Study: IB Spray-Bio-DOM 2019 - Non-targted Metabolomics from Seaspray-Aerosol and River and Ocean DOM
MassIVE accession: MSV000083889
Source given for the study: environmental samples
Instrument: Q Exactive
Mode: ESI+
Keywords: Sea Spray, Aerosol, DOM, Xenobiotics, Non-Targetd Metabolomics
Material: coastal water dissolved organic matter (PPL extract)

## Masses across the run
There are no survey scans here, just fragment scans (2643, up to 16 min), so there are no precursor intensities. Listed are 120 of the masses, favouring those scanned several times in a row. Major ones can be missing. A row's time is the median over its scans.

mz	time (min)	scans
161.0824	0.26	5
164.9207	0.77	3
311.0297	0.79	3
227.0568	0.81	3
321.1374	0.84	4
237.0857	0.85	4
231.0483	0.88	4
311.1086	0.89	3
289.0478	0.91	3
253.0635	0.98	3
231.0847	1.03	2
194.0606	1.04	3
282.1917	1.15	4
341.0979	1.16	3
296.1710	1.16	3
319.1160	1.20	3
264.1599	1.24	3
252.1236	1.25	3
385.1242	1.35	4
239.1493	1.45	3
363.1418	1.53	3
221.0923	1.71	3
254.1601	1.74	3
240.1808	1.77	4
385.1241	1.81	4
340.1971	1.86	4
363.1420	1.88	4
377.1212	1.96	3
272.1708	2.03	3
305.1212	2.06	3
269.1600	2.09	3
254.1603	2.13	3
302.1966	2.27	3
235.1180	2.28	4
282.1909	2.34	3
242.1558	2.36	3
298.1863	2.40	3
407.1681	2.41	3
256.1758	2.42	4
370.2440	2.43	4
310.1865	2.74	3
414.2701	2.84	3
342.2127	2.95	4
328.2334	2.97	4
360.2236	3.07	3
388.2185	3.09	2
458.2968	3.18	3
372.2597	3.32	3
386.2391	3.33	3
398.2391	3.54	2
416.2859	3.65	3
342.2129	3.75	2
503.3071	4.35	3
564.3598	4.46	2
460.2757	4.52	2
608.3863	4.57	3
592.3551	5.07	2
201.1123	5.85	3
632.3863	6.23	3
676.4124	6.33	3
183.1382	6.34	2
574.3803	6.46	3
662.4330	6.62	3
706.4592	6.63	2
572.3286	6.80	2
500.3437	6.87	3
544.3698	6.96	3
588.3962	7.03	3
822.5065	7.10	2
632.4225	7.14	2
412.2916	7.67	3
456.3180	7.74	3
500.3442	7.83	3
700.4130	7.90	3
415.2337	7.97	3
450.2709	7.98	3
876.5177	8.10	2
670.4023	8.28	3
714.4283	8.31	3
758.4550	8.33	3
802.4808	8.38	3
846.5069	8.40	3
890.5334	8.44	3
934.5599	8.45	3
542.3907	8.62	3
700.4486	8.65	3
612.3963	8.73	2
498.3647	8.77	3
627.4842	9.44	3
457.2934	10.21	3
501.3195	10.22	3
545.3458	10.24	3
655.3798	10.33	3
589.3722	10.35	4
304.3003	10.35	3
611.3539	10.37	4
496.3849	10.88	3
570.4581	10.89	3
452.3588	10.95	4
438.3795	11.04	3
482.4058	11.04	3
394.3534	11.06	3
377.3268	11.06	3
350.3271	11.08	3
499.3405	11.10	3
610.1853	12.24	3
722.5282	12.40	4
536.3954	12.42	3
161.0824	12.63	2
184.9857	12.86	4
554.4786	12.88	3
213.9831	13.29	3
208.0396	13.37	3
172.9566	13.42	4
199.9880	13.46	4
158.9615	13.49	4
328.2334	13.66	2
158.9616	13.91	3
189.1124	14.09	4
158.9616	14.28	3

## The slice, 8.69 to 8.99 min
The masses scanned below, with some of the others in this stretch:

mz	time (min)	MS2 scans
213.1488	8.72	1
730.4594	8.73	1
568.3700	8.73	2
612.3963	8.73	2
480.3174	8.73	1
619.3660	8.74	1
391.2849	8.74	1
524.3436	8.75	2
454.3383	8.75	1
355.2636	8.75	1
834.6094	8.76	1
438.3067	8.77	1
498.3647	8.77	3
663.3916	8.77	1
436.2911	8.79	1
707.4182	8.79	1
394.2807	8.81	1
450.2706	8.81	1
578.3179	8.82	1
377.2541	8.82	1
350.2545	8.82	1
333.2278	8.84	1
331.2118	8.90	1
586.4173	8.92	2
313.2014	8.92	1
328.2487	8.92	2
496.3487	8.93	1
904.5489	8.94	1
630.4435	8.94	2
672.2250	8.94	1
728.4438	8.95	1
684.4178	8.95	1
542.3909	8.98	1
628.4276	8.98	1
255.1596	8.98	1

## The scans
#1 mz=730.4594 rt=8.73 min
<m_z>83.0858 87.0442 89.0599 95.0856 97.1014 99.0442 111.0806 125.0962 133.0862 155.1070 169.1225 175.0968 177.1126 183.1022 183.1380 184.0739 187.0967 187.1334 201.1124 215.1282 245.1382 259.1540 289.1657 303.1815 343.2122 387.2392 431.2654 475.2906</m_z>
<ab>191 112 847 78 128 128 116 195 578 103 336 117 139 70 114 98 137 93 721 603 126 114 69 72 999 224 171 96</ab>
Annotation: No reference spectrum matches. Candidate ion formulas, none certain: C34H68NO15+ 0.65; C38H70NO8P2+ 0.22. If right, neutral C34H64O15, [M+NH4]+. If C34H68NO15+: fragment formulas: 387.2392 C20H35O7+, 343.2122 C18H31O6+, 303.1815 C15H27O6+, 289.1657 C14H25O6+, 259.1540 C13H23O5+, 245.1382 C12H21O5+, 215.1282 C11H19O4+, 201.1124 C10H17O4+, 187.1334 C10H19O3+, 187.0967 C9H15O4+, 183.1380 C11H19O2+, 183.1022 C10H15O3+, 175.0968 C8H15O4+, 169.1225 C10H17O2+, 155.1070 C9H15O2+, 125.0962 C8H13O+, 111.0806 C7H11O+, 99.0442 C5H7O2+, 97.1014 C7H13+, 95.0856 C7H11+, 89.0599 C4H9O2+, 87.0442 C4H7O2+, 83.0858 C6H11+.

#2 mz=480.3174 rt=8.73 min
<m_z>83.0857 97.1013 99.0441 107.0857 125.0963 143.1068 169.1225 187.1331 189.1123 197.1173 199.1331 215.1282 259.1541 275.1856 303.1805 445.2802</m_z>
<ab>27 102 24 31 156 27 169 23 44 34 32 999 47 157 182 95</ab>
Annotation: Likely formula C23H42O9 ([M+NH4]+, ion C23H46NO9+).
Annotated peaks:
- 97.1013 = C7H13+
- 125.0963 = C8H13O+
- 169.1225 = C10H17O2+
- 189.1123 = C9H17O4+
- 215.1282 = C11H19O4+
- 259.1541 = C13H23O5+
- 275.1856 = C14H27O5+
- 303.1805 = C15H27O6+ (C8H19NO3 lost)
- 445.2802 = C23H41O8+ (H2O + NH3 lost)

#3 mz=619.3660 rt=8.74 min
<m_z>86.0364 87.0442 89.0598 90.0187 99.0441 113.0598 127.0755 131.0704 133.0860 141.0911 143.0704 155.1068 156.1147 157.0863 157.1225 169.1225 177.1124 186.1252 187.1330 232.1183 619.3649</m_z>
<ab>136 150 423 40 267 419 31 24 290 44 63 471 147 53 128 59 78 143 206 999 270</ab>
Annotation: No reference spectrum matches. Candidate ion formulas, none certain: C26H55N2O14+ 0.09. By mass alone: 169.1225 C10H17O2+, 157.1225 C9H17O2+, 157.0863 C8H13O3+, 155.1068 C9H15O2+, 143.0704 C7H11O3+, 113.0598 C6H9O2+, 99.0441 C5H7O2+, 89.0598 C4H9O2+, 87.0442 C4H7O2+. Often a marker: 89.0598 (polyethylene glycol unit); isomers are possible.

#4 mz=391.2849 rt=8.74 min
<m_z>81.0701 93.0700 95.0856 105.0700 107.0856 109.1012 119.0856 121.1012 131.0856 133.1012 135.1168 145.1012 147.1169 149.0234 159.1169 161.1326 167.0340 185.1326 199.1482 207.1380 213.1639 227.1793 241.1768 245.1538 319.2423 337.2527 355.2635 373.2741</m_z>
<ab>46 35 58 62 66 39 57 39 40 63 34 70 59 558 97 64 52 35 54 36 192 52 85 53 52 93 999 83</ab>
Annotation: Likely 12-Ketolithocholic acid, CC(CCC(=O)O)C1CCC2C3CCC4CC(O)CCC4(C)C3CC(=O)C12C or a close isomer (C24H38O4, [M+H]+). Likely class: Steroids and steroid derivatives.
Annotated peaks:
- 81.0701 = C6H9+
- 95.0856 = C7H11+
- 105.0700 = C8H9+
- 107.0856 = C8H11+
- 119.0856 = C9H11+
- 145.1012 = C11H13+
- 147.1169 = C11H15+
- 149.0234 = C8H5O3+
- 159.1169 = C12H15+
- 161.1326 = C12H17+
- 167.0340 = C8H7O4+
- 199.1482 = C15H19+ (C9H20O4 lost)
- 213.1639 = C16H21+ (C8H18O4 lost)
- 227.1793 = C17H23+ (C7H16O4 lost)
- 245.1538 = C16H21O2+ (C8H18O2 lost)
- 319.2423 = C24H31+
- 337.2527 = C24H33O+ (3 H2O lost)
- 355.2635 = C24H35O2+ (2 H2O lost)
- 373.2741 = C24H37O3+ (H2O lost)
Candidates for C24H38O4 [M+H]+, with the chance of each:
- 12-Ketolithocholic acid, CC(CCC(=O)O)C1CCC2C3CCC4CC(O)CCC4(C)C3CC(=O)C12C: 14%
- 3beta-Hydroxy-11-oxo-5beta-cholan-24-oic Acid, CC(CCC(=O)O)C1CCC2C3CCC4CC(O)CCC4(C)C3C(=O)CC12C: 12%
- 3alpha,7beta-Dihydroxy-5beta-chol-22-en-24-oic Acid, CC(C=CC(=O)O)C1CCC2C3C(O)CC4CC(O)CCC4(C)C3CCC12C: 6%
- 7beta-Hydroxy-12-oxo-5beta-cholan-24-oic Acid, CC(CCC(=O)O)C1CCC2C3C(O)CC4CCCCC4(C)C3CC(=O)C12C: 5%
- not listed: 63%

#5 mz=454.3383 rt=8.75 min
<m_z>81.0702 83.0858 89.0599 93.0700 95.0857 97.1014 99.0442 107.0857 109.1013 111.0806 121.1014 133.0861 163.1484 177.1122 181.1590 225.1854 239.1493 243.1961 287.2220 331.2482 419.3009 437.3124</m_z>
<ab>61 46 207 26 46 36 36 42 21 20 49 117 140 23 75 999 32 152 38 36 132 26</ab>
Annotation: Tentative composition C22H48NO8+. This spectrum alone may not be enough to confirm it.
Annotated peaks:
- 81.0702 = C6H9+
- 83.0858 = C6H11+
- 89.0599 = C4H9O2+
- 95.0857 = C7H11+
- 107.0857 = C8H11+
- 121.1014 = C9H13+
- 163.1484 = C12H19+
- 181.1590 = C12H21O+
- 225.1854 = C14H25O2+
- 243.1961 = C14H27O3+
- 419.3009 = C22H43O7+ (H2O + NH3 lost)

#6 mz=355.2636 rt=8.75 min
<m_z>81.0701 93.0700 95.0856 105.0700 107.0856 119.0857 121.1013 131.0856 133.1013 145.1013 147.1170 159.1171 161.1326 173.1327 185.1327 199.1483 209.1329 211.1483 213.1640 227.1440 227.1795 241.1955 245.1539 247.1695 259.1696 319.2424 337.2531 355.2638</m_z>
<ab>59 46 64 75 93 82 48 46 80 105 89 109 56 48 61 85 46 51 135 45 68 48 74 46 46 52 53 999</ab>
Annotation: Comes out with scan 4, and the two masses fit one molecule, C24H38O4, as [M+H]+ there and [M+H-2H2O]+ here. That would make the ion C24H35O2+.
Annotated peaks:
- 81.0701 = C6H9+
- 93.0700 = C7H9+
- 95.0856 = C7H11+
- 105.0700 = C8H9+
- 107.0856 = C8H11+
- 119.0857 = C9H11+
- 121.1013 = C9H13+
- 131.0856 = C10H11+
- 145.1013 = C11H13+
- 147.1170 = C11H15+
- 159.1171 = C12H15+ (C12H20O2 lost)
- 161.1326 = C12H17+ (C12H18O2 lost)
- 173.1327 = C13H17+ (C11H18O2 lost)
- 185.1327 = C14H17+ (C10H18O2 lost)
- 199.1483 = C15H19+ (C9H16O2 lost)
- 209.1329 = C16H17+ (C8H18O2 lost)
- 211.1483 = C16H19+ (C8H16O2 lost)
- 213.1640 = C16H21+ (C8H14O2 lost)
- 227.1440 = C16H19O+ (C8H16O lost)
- 227.1795 = C17H23+ (C7H12O2 lost)
- 241.1955 = C18H25+ (C6H10O2 lost)
- 245.1539 = C16H21O2+ (C8H14 lost)
- 247.1695 = C16H23O2+ (C8H12 lost)
- 259.1696 = C17H23O2+ (C7H12 lost)
- 319.2424 = C24H31+ (2 H2O lost)
- 337.2531 = C24H33O+ (H2O lost)
- 355.2638 = C24H35O2+ (precursor)

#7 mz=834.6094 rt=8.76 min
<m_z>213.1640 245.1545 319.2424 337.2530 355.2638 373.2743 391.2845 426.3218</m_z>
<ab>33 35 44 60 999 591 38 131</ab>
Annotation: Ion formula C48H84NO10+; adduct and structure open.
Annotated peaks:
- 319.2424 = C24H31+
- 337.2530 = C24H33O+
- 355.2638 = C24H35O2+
- 373.2743 = C24H37O3+
- 426.3218 = C24H44NO5+

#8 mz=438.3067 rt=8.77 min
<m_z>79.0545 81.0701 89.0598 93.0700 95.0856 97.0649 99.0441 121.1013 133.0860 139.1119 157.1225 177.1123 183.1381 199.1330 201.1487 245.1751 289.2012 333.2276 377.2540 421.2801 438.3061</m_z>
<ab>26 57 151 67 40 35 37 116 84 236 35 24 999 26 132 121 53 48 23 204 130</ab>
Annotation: Likely formula C21H40O8 ([M+NH4]+, ion C21H44NO8+).
Annotated peaks:
- 81.0701 = C6H9+
- 89.0598 = C4H9O2+
- 93.0700 = C7H9+
- 121.1013 = C9H13+
- 139.1119 = C9H15O+
- 183.1381 = C11H19O2+
- 201.1487 = C11H21O3+
- 245.1751 = C13H25O4+ (C8H19NO4 lost)
- 289.2012 = C15H29O5+ (C6H15NO3 lost)
- 333.2276 = C17H33O6+ (C4H11NO2 lost)
- 421.2801 = C21H41O8+ (NH3 lost)
- 438.3061 = C21H44NO8+ (precursor)

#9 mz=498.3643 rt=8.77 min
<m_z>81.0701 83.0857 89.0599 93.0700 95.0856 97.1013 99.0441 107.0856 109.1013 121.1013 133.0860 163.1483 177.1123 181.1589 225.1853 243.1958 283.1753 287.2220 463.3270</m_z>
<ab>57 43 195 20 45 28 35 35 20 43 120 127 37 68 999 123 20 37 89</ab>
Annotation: Likely formula C24H48O9 ([M+NH4]+, ion C24H52NO9+). Likely class: Fatty Acyls.
Annotated peaks:
- 81.0701 = C6H9+
- 83.0857 = C6H11+
- 89.0599 = C4H9O2+
- 95.0856 = C7H11+
- 121.1013 = C9H13+
- 163.1483 = C12H19+
- 181.1589 = C12H21O+
- 225.1853 = C14H25O2+
- 243.1958 = C14H27O3+
- 463.3270 = C24H47O8+ (H2O + NH3 lost)

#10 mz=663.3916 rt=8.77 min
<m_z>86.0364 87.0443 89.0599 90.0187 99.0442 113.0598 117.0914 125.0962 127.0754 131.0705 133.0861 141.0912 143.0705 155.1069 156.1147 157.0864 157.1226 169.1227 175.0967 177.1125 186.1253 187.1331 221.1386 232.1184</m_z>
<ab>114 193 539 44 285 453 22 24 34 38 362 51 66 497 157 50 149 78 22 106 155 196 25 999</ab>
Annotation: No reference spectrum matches. Candidate ion formulas, none certain: C28H59N2O15+ 0.15. By mass alone: 169.1227 C10H17O2+, 157.1226 C9H17O2+, 157.0864 C8H13O3+, 155.1069 C9H15O2+, 143.0705 C7H11O3+, 141.0912 C8H13O2+, 113.0598 C6H9O2+, 99.0442 C5H7O2+, 89.0599 C4H9O2+, 87.0443 C4H7O2+. Often a marker: 89.0599 (polyethylene glycol unit); isomers are possible.

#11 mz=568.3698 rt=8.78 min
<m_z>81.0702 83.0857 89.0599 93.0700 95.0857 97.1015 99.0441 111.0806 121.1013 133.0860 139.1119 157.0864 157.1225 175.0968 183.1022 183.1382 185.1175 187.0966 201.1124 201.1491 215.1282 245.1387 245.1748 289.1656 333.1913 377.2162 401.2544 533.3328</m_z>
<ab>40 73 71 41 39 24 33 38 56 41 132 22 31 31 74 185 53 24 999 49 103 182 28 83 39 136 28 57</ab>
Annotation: Likely formula C27H50O11 ([M+NH4]+, ion C27H54NO11+).
Annotated peaks:
- 83.0857 = C6H11+
- 89.0599 = C4H9O2+
- 93.0700 = C7H9+
- 121.1013 = C9H13+
- 139.1119 = C9H15O+
- 183.1022 = C10H15O3+
- 183.1382 = C11H19O2+
- 185.1175 = C10H17O3+
- 201.1124 = C10H17O4+
- 201.1491 = C11H21O3+
- 215.1282 = C11H19O4+
- 245.1387 = C12H21O5+
- 289.1656 = C14H25O6+
- 533.3328 = C27H49O10+ (H2O + NH3 lost)

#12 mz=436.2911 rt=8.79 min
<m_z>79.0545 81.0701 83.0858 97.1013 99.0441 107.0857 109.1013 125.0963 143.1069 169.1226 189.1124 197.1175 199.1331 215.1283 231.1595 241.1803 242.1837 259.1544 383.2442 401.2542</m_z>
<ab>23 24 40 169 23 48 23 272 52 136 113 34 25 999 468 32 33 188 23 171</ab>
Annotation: Likely formula C21H38O8 ([M+NH4]+, ion C21H42NO8+).
Annotated peaks:
- 83.0858 = C6H11+
- 97.1013 = C7H13+
- 107.0857 = C8H11+
- 125.0963 = C8H13O+
- 143.1069 = C8H15O2+
- 169.1226 = C10H17O2+
- 189.1124 = C9H17O4+
- 215.1283 = C11H19O4+
- 231.1595 = C12H23O4+
- 259.1544 = C13H23O5+ (C8H19NO3 lost)
- 401.2542 = C21H37O7+ (H2O + NH3 lost)

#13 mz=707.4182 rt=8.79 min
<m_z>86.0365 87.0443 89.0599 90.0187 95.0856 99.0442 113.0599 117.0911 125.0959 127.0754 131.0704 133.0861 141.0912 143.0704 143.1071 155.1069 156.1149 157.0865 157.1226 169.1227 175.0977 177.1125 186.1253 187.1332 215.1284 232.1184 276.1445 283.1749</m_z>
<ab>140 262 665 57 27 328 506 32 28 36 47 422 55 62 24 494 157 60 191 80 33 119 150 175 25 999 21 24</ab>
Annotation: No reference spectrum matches. Candidate ion formulas, none certain: C30H63N2O16+ 0.11. By mass alone: 169.1227 C10H17O2+, 157.1226 C9H17O2+, 157.0865 C8H13O3+, 155.1069 C9H15O2+, 143.0704 C7H11O3+, 141.0912 C8H13O2+, 113.0599 C6H9O2+, 99.0442 C5H7O2+, 89.0599 C4H9O2+, 87.0443 C4H7O2+. Often a marker: 89.0599 (polyethylene glycol unit); isomers are possible.

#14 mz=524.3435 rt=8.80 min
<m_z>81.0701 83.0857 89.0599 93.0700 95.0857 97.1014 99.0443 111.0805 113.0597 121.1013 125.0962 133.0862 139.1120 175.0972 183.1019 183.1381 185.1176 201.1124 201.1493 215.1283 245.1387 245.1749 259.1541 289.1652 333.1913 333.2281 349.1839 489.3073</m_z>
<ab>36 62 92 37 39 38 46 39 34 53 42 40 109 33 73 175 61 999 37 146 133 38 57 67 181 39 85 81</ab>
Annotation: Likely formula C25H46O10 ([M+NH4]+, ion C25H50NO10+).
Annotated peaks:
- 83.0857 = C6H11+
- 89.0599 = C4H9O2+
- 99.0443 = C5H7O2+
- 121.1013 = C9H13+
- 125.0962 = C8H13O+
- 139.1120 = C9H15O+
- 183.1019 = C10H15O3+
- 183.1381 = C11H19O2+
- 185.1176 = C10H17O3+
- 201.1124 = C10H17O4+
- 215.1283 = C11H19O4+
- 245.1387 = C12H21O5+
- 259.1541 = C13H23O5+
- 289.1652 = C14H25O6+
- 333.1913 = C16H29O7+ (C9H21NO3 lost)
- 489.3073 = C25H45O9+ (H2O + NH3 lost)

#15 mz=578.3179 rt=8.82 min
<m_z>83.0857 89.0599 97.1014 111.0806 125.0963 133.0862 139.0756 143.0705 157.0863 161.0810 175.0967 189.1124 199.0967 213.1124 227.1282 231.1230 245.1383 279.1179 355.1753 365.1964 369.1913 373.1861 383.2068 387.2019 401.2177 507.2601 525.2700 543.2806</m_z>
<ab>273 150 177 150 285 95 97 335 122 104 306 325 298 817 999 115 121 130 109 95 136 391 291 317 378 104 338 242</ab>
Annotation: Tentative composition C27H48NO12+.
Annotated peaks:
- 83.0857 = C6H11+
- 89.0599 = C4H9O2+
- 97.1014 = C7H13+
- 111.0806 = C7H11O+
- 125.0963 = C8H13O+
- 139.0756 = C8H11O2+
- 143.0705 = C7H11O3+
- 157.0863 = C8H13O3+
- 161.0810 = C7H13O4+
- 175.0967 = C8H15O4+
- 189.1124 = C9H17O4+
- 199.0967 = C10H15O4+
- 213.1124 = C11H17O4+
- 227.1282 = C12H19O4+
- 231.1230 = C11H19O5+
- 245.1383 = C12H21O5+
- 279.1179 = C22H15+
- 355.1753 = C18H27O7+
- 369.1913 = C19H29O7+
- 373.1861 = C18H29O8+
- 383.2068 = C20H31O7+ (C7H17NO5 lost)
- 387.2019 = C19H31O8+ (C8H17NO4 lost)
- 401.2177 = C20H33O8+ (C7H15NO4 lost)
- 507.2601 = C27H39O9+
- 525.2700 = C27H41O10+ (2 H2O + NH3 lost)
- 543.2806 = C27H43O11+ (H2O + NH3 lost)

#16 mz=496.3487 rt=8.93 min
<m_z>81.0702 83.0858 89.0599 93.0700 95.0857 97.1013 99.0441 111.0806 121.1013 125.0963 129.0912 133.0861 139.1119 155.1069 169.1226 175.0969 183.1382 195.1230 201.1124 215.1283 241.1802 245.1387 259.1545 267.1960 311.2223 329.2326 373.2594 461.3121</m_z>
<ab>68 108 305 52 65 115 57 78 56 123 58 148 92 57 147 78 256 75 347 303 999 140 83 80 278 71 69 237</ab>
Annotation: Tentative composition C24H50NO9+.
Annotated peaks:
- 81.0702 = C6H9+
- 83.0858 = C6H11+
- 89.0599 = C4H9O2+
- 93.0700 = C7H9+
- 95.0857 = C7H11+
- 97.1013 = C7H13+
- 99.0441 = C5H7O2+
- 111.0806 = C7H11O+
- 121.1013 = C9H13+
- 125.0963 = C8H13O+
- 129.0912 = C7H13O2+
- 139.1119 = C9H15O+
- 155.1069 = C9H15O2+
- 169.1226 = C10H17O2+
- 175.0969 = C8H15O4+
- 183.1382 = C11H19O2+
- 195.1230 = C8H19O5+
- 201.1124 = C10H17O4+
- 215.1283 = C11H19O4+
- 241.1802 = C14H25O3+
- 245.1387 = C12H21O5+
- 259.1545 = C13H23O5+
- 267.1960 = C16H27O3+
- 461.3121 = C24H45O8+ (H2O + NH3 lost)

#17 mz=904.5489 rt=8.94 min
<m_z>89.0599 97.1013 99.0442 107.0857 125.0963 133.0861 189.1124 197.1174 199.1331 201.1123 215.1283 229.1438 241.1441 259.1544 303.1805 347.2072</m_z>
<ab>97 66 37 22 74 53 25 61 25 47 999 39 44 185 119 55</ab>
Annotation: Tentative composition C42H82NO19+.
Annotated peaks:
- 89.0599 = C4H9O2+
- 97.1013 = C7H13+
- 125.0963 = C8H13O+
- 197.1174 = C11H17O3+
- 201.1123 = C10H17O4+
- 215.1283 = C11H19O4+
- 241.1441 = C13H21O4+
- 259.1544 = C13H23O5+
- 303.1805 = C15H27O6+
- 347.2072 = C17H31O7+
Candidates for C42H78O19 [M+NH4]+, with the chance of each:
- O=C(O)CCCCCCCC(=O)OCCOCCOCCOCCOCCOCCOCCOCCOCCOCCOCCOCCOC(=O)CCCCCCCC(=O)O (in silico): 13%
- not listed: 87%

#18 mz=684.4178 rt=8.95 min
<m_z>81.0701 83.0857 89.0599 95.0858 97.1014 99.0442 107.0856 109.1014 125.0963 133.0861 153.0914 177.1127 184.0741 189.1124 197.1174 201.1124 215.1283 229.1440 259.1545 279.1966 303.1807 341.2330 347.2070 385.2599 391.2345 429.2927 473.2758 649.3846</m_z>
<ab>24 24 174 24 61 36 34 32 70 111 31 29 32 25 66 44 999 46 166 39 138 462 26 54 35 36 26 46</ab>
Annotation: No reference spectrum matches. Candidate ion formulas, none certain: C32H62NO14+ 0.73. If right, neutral C32H58O14, [M+NH4]+. If C32H62NO14+: fragments: 385.2599 C21H37O6+, 341.2330 C19H33O5+, 303.1807 C15H27O6+, 259.1545 C13H23O5+, 229.1440 C12H21O4+, 215.1283 C11H19O4+, 201.1124 C10H17O4+, 197.1174 C11H17O3+, 125.0963 C8H13O+, 97.1014 C7H13+, 89.0599 C4H9O2+.

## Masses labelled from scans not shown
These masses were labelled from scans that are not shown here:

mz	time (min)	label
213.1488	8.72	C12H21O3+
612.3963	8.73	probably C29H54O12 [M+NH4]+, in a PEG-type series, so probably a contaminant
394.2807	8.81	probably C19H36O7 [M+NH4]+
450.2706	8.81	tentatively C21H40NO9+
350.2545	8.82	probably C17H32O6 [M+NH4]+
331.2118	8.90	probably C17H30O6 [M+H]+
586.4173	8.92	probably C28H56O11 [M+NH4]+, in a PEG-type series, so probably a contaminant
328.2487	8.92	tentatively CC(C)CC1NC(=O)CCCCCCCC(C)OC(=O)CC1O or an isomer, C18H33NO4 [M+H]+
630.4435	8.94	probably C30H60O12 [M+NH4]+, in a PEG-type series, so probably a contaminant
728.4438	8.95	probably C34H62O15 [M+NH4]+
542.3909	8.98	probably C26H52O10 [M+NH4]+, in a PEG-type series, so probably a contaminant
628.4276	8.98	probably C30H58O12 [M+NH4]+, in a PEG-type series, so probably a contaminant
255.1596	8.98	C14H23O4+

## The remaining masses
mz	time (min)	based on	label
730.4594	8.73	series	likely a PEG-type polymer or detergent, one of a series with steps of C2H4O
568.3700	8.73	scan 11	probably C27H50O11 [M+NH4]+, in a PEG-type series, so probably a contaminant
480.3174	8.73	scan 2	probably C23H42O9 [M+NH4]+, in a PEG-type series, so probably a contaminant
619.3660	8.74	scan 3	not assigned
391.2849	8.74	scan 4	likely 12-Ketolithocholic acid or an isomer, C24H38O4 [M+H]+
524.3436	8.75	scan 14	probably C25H46O10 [M+NH4]+, in a PEG-type series, so probably a contaminant
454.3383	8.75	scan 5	tentatively C22H48NO8+, in a PEG-type series, so probably a contaminant
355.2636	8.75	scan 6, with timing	probably [M+H-2H2O]+ of the molecule that gives 391.2849 (likely 12-Ketolithocholic acid or an isomer)
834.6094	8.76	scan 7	C48H84NO10+
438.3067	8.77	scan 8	probably C21H40O8 [M+NH4]+
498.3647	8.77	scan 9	probably C24H48O9 [M+NH4]+, in a PEG-type series, so probably a contaminant
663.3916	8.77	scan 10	not assigned
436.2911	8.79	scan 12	probably C21H38O8 [M+NH4]+, in a PEG-type series, so probably a contaminant
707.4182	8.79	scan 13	not assigned
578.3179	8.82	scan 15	tentatively C27H48NO12+
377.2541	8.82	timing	probably [M+H]+ of the molecule that gives 394.2807 (C19H36O7)
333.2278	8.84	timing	probably [M+H]+ of the molecule that gives 350.2545 (C17H32O6)
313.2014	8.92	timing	probably [M+H-H2O]+ of the molecule that gives 331.2118 (C17H30O6)
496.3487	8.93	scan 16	tentatively C24H50NO9+, in a PEG-type series, so probably a contaminant
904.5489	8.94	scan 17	tentatively C42H82NO19+
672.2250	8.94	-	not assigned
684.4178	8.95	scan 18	not assigned

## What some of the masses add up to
- At 8.74 min, 2 masses probably come from one molecule, likely 12-Ketolithocholic acid or an isomer (C24H38O4): 391.2849 [M+H]+ and 355.2636 [M+H-2H2O]+.
- At 8.81 min, 2 masses probably come from one molecule, C19H36O7: 394.2807 [M+NH4]+ and 377.2541 [M+H]+.
- At 8.82 min, 2 masses probably come from one molecule, C17H32O6: 350.2545 [M+NH4]+ and 333.2278 [M+H]+.
- At 8.90 min, 2 masses probably come from one molecule, C17H30O6: 331.2118 [M+H]+ and 313.2014 [M+H-H2O]+.